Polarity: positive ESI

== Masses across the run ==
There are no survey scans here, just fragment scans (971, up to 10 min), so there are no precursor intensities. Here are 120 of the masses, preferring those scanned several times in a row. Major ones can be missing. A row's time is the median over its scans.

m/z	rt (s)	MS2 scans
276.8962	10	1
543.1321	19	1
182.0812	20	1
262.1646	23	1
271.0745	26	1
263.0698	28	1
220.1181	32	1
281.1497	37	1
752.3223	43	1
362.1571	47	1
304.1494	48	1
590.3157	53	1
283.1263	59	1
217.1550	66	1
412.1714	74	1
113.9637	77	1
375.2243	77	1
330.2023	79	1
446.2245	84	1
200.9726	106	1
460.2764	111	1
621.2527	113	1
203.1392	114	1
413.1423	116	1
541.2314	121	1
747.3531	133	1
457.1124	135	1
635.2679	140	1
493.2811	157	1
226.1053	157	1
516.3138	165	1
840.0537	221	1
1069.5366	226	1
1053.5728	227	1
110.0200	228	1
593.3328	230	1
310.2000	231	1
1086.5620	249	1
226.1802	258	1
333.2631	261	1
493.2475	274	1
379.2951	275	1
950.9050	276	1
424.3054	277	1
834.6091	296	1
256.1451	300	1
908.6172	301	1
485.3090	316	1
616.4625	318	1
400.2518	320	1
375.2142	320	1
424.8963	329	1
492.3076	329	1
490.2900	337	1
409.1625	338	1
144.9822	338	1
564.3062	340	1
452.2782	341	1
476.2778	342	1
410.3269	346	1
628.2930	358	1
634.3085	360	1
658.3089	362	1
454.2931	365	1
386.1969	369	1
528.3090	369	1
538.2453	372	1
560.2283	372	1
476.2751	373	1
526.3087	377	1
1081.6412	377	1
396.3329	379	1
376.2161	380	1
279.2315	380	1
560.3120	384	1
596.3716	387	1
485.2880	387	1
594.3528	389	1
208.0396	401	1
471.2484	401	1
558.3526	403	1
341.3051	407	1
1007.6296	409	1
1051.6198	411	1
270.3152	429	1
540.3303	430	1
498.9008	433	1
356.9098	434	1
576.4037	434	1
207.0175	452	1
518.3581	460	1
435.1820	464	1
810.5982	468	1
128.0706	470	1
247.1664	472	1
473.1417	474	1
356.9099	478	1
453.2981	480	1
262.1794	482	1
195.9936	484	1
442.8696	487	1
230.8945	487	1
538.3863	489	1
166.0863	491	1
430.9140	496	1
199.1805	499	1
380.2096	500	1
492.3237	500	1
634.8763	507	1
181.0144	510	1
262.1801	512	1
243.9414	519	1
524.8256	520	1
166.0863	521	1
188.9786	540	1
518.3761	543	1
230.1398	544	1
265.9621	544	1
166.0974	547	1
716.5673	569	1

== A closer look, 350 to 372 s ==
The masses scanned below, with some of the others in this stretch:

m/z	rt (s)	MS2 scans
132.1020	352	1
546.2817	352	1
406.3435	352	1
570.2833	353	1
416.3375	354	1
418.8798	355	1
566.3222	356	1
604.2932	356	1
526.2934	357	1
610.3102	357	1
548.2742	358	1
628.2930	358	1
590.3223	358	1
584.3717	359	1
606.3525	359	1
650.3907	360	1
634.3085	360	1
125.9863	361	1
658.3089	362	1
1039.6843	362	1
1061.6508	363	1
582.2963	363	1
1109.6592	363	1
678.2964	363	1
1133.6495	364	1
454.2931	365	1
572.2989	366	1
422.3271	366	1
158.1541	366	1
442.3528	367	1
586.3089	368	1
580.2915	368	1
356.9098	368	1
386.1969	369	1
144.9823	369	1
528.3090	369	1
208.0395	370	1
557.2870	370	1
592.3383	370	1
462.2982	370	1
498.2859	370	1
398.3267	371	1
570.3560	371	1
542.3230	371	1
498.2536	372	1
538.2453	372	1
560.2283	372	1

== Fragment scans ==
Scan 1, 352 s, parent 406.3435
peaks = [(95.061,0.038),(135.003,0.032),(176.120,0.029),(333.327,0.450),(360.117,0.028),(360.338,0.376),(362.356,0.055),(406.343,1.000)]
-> Ion C24H44N3O2+, likely [M+H]+ of C24H43N3O2; structure open. (p = 0.98). Likely class: Carboxylic acids and derivatives.
Assigned peaks:
  95.061 C5H7N2+
  333.327 C22H41N2+
  360.338 C23H42N3+
  406.343 C24H44N3O2+ (precursor)

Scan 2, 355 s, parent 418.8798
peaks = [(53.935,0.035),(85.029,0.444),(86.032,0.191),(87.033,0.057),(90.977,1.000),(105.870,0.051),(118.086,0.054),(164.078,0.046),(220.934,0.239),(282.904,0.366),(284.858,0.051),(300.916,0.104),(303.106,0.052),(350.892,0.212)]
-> Likely inorganic or metal-containing ion. (p = 0.80)

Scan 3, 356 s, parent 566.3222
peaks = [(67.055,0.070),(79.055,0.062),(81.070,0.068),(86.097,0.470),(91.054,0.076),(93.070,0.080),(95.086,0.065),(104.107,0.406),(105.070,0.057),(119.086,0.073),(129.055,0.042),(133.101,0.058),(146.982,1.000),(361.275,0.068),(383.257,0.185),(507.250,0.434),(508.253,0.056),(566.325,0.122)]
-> Ion C28H50NNaO7P+, likely [M+Na]+ of C28H50NO7P; structure open. (p = 0.98). Likely class: Glycerophospholipids.
Assigned peaks:
  67.055 C5H7+
  79.055 C6H7+
  81.070 C6H9+
  86.097 C5H12N+
  91.054 C7H7+
  93.070 C7H9+
  95.086 C7H11+
  104.107 C5H14NO+
  105.070 C8H9+
  119.086 C9H11+
  129.055 C6H9O3+
  133.101 C10H13+
  146.982 C2H5NaO4P+
  361.275 C23H37O3+
  507.250 C25H41NaO7P+
  566.325 C28H50NNaO7P+ (precursor)

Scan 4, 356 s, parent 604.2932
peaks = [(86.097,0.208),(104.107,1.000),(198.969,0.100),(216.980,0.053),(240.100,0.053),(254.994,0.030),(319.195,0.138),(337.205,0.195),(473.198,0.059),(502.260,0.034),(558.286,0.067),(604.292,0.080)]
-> Fragments with one fitting formula: 104.107 C5H14NO+, 86.097 C5H12N+. Often a marker: 104.107 (choline), 86.097 (leucine or isoleucine immonium); isomers are possible.

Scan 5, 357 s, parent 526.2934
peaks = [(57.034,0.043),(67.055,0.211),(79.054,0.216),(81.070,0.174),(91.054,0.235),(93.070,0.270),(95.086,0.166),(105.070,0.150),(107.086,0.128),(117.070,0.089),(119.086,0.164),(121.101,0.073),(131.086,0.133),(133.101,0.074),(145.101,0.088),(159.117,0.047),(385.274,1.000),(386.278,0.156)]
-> [M+H]+ of LPE 22:6, C27H44NO7P (rule-based lipid annotation). Double-bond position and branching are not determined.
Assigned peaks:
  57.034 C3H5O+
  67.055 C5H7+
  79.054 C6H7+
  81.070 C6H9+
  91.054 C7H7+
  93.070 C7H9+
  95.086 C7H11+
  105.070 C8H9+
  107.086 C8H11+
  117.070 C9H9+
  119.086 C9H11+
  121.101 C9H13+
  131.086 C10H11+
  133.101 C10H13+
  145.101 C11H13+
  159.117 C12H15+
  385.274 C25H37O3+

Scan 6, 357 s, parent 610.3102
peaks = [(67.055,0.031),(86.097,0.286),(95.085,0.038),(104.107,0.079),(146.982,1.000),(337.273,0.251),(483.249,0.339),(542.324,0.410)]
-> Fragments with one fitting formula: 104.107 C5H14NO+, 86.097 C5H12N+. Often a marker: 86.097 (leucine or isoleucine immonium); isomers are possible.

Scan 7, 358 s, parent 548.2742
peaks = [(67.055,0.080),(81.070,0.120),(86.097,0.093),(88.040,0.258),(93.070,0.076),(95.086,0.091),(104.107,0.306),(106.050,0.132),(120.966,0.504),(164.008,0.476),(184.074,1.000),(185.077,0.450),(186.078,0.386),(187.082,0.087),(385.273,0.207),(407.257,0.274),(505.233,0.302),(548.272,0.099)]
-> Comes out with scan 5, and together they fit one molecule, C27H44NO7P, as [M+H]+ there and [M+Na]+ here. The ion is then C27H44NNaO7P+.
Assigned peaks:
  67.055 C5H7+
  81.070 C6H9+
  86.097 C5H12N+
  88.040 C3H6NO2+
  93.070 C7H9+
  95.086 C7H11+
  104.107 C5H14NO+
  106.050 C3H8NO3+
  164.008 C2H8NNaO4P+
  505.233 C25H39NaO7P+
  548.272 C27H44NNaO7P+ (precursor)

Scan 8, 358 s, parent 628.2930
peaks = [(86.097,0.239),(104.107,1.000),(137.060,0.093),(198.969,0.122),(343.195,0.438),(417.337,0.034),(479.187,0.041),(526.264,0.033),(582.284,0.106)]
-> Fragments with one fitting formula: 104.107 C5H14NO+, 86.097 C5H12N+. Often a marker: 104.107 (choline), 86.097 (leucine or isoleucine immonium); isomers are possible.

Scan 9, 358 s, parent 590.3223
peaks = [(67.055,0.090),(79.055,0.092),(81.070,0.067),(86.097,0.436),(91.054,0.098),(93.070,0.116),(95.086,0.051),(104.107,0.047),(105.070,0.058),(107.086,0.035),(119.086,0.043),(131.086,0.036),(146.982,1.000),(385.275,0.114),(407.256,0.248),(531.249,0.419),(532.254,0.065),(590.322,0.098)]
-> Tentatively the lipid LPC 22:6 (C30H50NO7P, [M+Na]+). (p = 0.60).
Assigned peaks:
  67.055 C5H7+
  79.055 C6H7+
  81.070 C6H9+
  86.097 C5H12N+
  91.054 C7H7+
  93.070 C7H9+
  95.086 C7H11+
  104.107 C5H14NO+
  105.070 C8H9+
  119.086 C9H11+
  146.982 C2H5NaO4P+
  385.275 C25H37O3+
  531.249 C27H41NaO7P+
  590.322 C30H50NNaO7P+ (precursor)

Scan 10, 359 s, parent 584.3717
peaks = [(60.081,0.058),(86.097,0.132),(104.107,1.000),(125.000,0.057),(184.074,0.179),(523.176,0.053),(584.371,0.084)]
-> Ion formula probably C31H55NO7P+. (p = 0.78). Likely class: Glycerophospholipids.
Assigned peaks:
  60.081 C3H10N+
  86.097 C5H12N+
  104.107 C5H14NO+
  125.000 C2H6O4P+
  184.074 C5H15NO4P+
  584.371 C31H55NO7P+ (precursor)

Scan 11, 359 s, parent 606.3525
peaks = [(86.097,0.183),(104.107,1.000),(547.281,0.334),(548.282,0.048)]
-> Tentatively the lipid LPC 23:5 (C31H54NO7P, [M+Na]+). (p = 0.53).
Assigned peaks:
  86.097 C5H12N+
  104.107 C5H14NO+
  547.281 C28H45NaO7P+

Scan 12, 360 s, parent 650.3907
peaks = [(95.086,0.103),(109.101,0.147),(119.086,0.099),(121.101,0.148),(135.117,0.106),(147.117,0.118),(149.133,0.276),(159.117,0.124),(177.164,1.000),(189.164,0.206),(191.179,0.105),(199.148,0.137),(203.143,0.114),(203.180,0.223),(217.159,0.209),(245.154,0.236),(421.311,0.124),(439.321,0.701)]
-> Ion C35H56NO10+, likely [M+NH4]+ of C35H52O10; structure open. (p = 0.89).
Assigned peaks:
  95.086 C7H11+
  109.101 C8H13+
  119.086 C9H11+
  121.101 C9H13+
  135.117 C10H15+
  147.117 C11H15+
  149.133 C11H17+
  159.117 C12H15+
  177.164 C13H21+
  189.164 C14H21+
  191.179 C14H23+
  199.148 C15H19+
  203.143 C14H19O+
  203.180 C15H23+
  217.159 C15H21O+
  245.154 C16H21O2+
  421.311 C29H41O2+
  439.321 C29H43O3+

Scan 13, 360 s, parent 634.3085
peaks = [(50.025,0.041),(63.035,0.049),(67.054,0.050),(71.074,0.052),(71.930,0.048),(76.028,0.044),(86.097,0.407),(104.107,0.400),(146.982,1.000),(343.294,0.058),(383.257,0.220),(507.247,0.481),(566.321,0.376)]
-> Fragments with one fitting formula: 104.107 C5H14NO+, 86.097 C5H12N+, 67.054 C5H7+. Often a marker: 104.107 (choline), 86.097 (leucine or isoleucine immonium); isomers are possible.

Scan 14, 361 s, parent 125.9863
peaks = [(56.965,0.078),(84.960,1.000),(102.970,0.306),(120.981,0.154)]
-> Likely calcium adduct ion: CaC3H4NO2+. (p = 0.65)

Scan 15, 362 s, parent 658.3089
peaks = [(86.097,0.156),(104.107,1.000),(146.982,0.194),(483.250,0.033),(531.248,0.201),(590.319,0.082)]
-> Fragments with one fitting formula: 104.107 C5H14NO+, 86.097 C5H12N+. Often a marker: 104.107 (choline); isomers are possible.

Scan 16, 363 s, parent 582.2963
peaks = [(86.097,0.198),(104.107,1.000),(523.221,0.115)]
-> Probably LPC 20:4, C28H50NO7P, as [M+K]+. A better scan would help confirm this. (p = 0.75).
Assigned peaks:
  86.097 C5H12N+
  104.107 C5H14NO+
  523.221 C25H41KO7P+

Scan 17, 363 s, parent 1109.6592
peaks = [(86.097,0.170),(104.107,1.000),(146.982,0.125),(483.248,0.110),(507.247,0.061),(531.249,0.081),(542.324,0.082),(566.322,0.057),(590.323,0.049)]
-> Appears at about the same time as scan 16, and together they fit one molecule, C28H50NO7P, as [M+K]+ there and [2M+Na]+ here. That would make the ion C56H100N2NaO14P2+.
Assigned peaks:
  86.097 C5H12N+
  104.107 C5H14NO+
  146.982 C2H5NaO4P+

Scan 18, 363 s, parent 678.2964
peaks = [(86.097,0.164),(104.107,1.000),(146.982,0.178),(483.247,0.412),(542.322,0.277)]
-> Fragments with one fitting formula: 104.107 C5H14NO+, 86.097 C5H12N+. Often a marker: 104.107 (choline), 86.097 (leucine or isoleucine immonium); isomers are possible.

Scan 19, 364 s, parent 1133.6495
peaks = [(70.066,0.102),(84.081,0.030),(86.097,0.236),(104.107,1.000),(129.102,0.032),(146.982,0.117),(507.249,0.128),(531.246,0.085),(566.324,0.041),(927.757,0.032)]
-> Tentatively the lipid LPC 21:5 (C29H50NO7P, [2M+Na]+). Another ion of the same compound would help confirm this. (p = 0.53).
Assigned peaks:
  70.066 C4H8N+
  86.097 C5H12N+
  104.107 C5H14NO+
  146.982 C2H5NaO4P+

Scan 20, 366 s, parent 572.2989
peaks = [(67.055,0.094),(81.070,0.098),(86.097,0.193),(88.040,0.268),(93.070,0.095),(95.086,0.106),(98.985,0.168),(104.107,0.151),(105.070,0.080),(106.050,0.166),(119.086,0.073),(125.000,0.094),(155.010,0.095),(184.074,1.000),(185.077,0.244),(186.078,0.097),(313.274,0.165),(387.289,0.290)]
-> Tentatively the lipid LPS 22:5 (C28H46NO9P, [M+H]+). (p = 0.64).
Assigned peaks:
  67.055 C5H7+
  81.070 C6H9+
  86.097 C5H12N+
  88.040 C3H6NO2+
  93.070 C7H9+
  95.086 C7H11+
  98.985 H4O4P+
  104.107 C5H14NO+
  105.070 C8H9+
  106.050 C3H8NO3+
  119.086 C9H11+
  125.000 C2H6O4P+
  155.010 C3H8O5P+
  184.074 C5H15NO4P+
  313.274 C19H37O3+
  387.289 C25H39O3+

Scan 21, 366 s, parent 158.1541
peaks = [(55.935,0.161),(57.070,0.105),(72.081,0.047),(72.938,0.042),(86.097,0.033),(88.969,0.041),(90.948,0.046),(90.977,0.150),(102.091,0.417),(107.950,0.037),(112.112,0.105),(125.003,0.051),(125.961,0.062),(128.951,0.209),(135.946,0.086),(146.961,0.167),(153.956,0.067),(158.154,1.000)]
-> Ion C9H20NO+, likely [M+H]+ of C9H19NO; structure open.

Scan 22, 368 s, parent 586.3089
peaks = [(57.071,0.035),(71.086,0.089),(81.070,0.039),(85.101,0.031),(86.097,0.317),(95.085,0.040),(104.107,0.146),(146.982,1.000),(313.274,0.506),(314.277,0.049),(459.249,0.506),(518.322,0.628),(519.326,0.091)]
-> Fragments with one fitting formula: 104.107 C5H14NO+, 86.097 C5H12N+, 71.086 C5H11+. Often a marker: 86.097 (leucine or isoleucine immonium); isomers are possible.

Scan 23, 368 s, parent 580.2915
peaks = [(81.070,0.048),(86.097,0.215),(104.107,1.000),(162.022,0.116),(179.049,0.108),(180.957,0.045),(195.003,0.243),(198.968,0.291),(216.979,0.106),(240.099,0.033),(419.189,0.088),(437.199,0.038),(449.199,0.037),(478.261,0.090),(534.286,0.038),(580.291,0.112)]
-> Ion formula probably C28H47NNaO8S+. Another ion of the same compound would help confirm this. (p = 0.58).
Assigned peaks:
  81.070 C6H9+
  86.097 C5H12N+
  104.107 C5H14NO+
  162.022 C5H8NO3S+
  179.049 C13H7O+
  198.968 C5H4NaO5S+
  216.979 C5H6NaO6S+
  580.291 C28H47NNaO8S+ (precursor)

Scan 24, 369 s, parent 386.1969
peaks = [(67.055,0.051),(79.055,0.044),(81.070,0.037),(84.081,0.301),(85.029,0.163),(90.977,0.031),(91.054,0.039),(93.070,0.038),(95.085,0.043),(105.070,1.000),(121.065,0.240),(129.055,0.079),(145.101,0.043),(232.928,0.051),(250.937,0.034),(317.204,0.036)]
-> Ion formula probably C22H28NO5+. (p = 0.78).
Assigned peaks:
  67.055 C5H7+
  79.055 C6H7+
  85.029 C4H5O2+
  95.085 C7H11+
  105.070 C8H9+
  121.065 C8H9O+
  129.055 C6H9O3+
  145.101 C11H13+

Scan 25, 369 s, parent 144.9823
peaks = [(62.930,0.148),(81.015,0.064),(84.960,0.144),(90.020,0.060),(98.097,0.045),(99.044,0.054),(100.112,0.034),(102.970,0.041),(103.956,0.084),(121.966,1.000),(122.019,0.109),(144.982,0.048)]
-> Likely inorganic or metal-containing ion. (p = 0.80)

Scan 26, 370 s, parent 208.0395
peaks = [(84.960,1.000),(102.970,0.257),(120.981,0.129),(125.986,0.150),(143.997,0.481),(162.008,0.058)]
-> Likely calcium adduct ion: CaC7H10N3O2+. (p = 0.80)

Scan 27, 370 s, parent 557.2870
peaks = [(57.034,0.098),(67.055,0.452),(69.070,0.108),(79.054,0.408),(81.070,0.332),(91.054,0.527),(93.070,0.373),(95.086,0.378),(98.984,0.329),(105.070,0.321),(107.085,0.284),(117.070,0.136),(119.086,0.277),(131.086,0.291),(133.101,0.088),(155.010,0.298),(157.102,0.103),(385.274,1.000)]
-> Tentatively the lipid LPG 22:6 (C28H45O9P, [M+H]+). (p = 0.62).
Assigned peaks:
  57.034 C3H5O+
  67.055 C5H7+
  69.070 C5H9+
  79.054 C6H7+
  81.070 C6H9+
  91.054 C7H7+
  93.070 C7H9+
  95.086 C7H11+
  98.984 H4O4P+
  105.070 C8H9+
  107.085 C8H11+
  117.070 C9H9+
  119.086 C9H11+
  131.086 C10H11+
  133.101 C10H13+
  155.010 C3H8O5P+
  157.102 C12H13+
  385.274 C25H37O3+

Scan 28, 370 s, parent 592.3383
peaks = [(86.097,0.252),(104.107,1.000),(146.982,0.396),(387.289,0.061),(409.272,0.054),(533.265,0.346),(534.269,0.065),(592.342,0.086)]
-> Tentatively the lipid LPC 22:5 (C30H52NO7P, [M+Na]+). (p = 0.56).
Assigned peaks:
  86.097 C5H12N+
  104.107 C5H14NO+
  146.982 C2H5NaO4P+
  533.265 C27H43NaO7P+
  592.342 C30H52NNaO7P+ (precursor)

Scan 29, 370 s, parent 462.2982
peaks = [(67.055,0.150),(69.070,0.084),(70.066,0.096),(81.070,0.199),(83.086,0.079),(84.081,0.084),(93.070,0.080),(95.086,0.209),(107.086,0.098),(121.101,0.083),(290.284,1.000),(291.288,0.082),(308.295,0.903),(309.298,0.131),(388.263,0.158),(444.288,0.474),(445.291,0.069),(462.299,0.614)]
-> Probably LPE O-18:3, C23H44NO6P, as [M+H]+. (p = 0.85).
Assigned peaks:
  67.055 C5H7+
  69.070 C5H9+
  70.066 C4H8N+
  81.070 C6H9+
  83.086 C6H11+
  84.081 C5H10N+
  93.070 C7H9+
  95.086 C7H11+
  107.086 C8H11+
  121.101 C9H13+
  290.284 C20H36N+
  308.295 C20H38NO+
  388.263 C20H39NO4P+
  444.288 C23H43NO5P+
  462.299 C23H45NO6P+ (precursor)

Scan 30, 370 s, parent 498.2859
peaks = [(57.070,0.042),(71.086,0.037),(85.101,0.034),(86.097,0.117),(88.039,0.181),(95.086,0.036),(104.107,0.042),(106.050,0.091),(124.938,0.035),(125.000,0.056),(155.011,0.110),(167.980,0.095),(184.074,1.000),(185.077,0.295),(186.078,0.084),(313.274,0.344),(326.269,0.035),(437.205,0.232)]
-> Fragments with one fitting formula: 106.050 C3H8NO3+, 88.039 C3H6NO2+, 86.097 C5H12N+.

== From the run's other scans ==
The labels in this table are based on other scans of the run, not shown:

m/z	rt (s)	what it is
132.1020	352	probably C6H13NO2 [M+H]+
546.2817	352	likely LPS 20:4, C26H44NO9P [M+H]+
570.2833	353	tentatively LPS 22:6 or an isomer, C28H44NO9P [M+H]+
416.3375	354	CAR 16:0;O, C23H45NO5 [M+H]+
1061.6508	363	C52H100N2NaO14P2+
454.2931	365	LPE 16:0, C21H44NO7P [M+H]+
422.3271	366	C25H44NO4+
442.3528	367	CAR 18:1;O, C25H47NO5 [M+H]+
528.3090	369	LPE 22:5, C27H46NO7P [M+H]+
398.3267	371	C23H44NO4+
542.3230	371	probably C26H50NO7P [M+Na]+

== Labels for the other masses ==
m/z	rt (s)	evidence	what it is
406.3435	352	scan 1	probably C24H43N3O2 [M+H]+
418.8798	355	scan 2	probably an inorganic or metal-containing ion
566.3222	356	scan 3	probably C28H50NO7P [M+Na]+
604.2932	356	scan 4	not assigned
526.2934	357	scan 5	LPE 22:6, C27H44NO7P [M+H]+
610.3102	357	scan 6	not assigned
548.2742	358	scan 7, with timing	probably [M+Na]+ of the molecule that gives 526.2934 (LPE 22:6)
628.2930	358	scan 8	not assigned
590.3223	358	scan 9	tentatively LPC 22:6, C30H50NO7P [M+Na]+
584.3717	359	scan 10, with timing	probably [M+H]+ of the molecule that gives 606.3525 (tentatively LPC 23:5)
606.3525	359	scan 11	tentatively LPC 23:5, C31H54NO7P [M+Na]+
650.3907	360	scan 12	probably C35H52O10 [M+NH4]+
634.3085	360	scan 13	not assigned
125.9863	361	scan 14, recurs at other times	probably a calcium adduct ion (perhaps background, or a peak's tail)
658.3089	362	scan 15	not assigned
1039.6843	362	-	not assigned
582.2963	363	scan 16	likely LPC 20:4, C28H50NO7P [M+K]+
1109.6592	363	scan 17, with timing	probably [2M+Na]+ of the molecule that gives 582.2963 (likely LPC 20:4)
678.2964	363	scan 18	not assigned
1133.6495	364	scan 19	tentatively LPC 21:5, C29H50NO7P [2M+Na]+
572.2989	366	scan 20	tentatively LPS 22:5, C28H46NO9P [M+H]+
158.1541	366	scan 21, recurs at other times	probably C9H19NO [M+H]+ (perhaps background, or a peak's tail)
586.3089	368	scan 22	not assigned
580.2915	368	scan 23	tentatively C28H47NNaO8S+
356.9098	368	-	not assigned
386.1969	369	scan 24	tentatively C22H28NO5+
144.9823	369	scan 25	probably an inorganic or metal-containing ion
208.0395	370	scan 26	probably a calcium adduct ion
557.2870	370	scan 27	tentatively LPG 22:6, C28H45O9P [M+H]+
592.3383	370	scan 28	tentatively LPC 22:5, C30H52NO7P [M+Na]+
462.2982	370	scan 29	likely LPE O-18:3, C23H44NO6P [M+H]+
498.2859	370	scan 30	not assigned
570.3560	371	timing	probably [M+H]+ of the molecule that gives 592.3383 (tentatively LPC 22:5)
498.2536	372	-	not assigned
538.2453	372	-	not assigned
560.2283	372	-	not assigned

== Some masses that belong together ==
- At 357 s, 2 masses probably come from one molecule, LPE 22:6 (C27H44NO7P): 526.2934 [M+H]+ and 548.2742 [M+Na]+.
- At 359 s, 2 masses probably come from one molecule, tentatively LPC 23:5 (C31H54NO7P): 606.3525 [M+Na]+ and 584.3717 [M+H]+.
- At 363 s, 2 masses probably come from one molecule, likely LPC 20:4 (C28H50NO7P): 582.2963 [M+K]+ and 1109.6592 [2M+Na]+.
- At 370 s, 2 masses probably come from one molecule, tentatively LPC 22:5 (C30H52NO7P): 592.3383 [M+Na]+ and 570.3560 [M+H]+.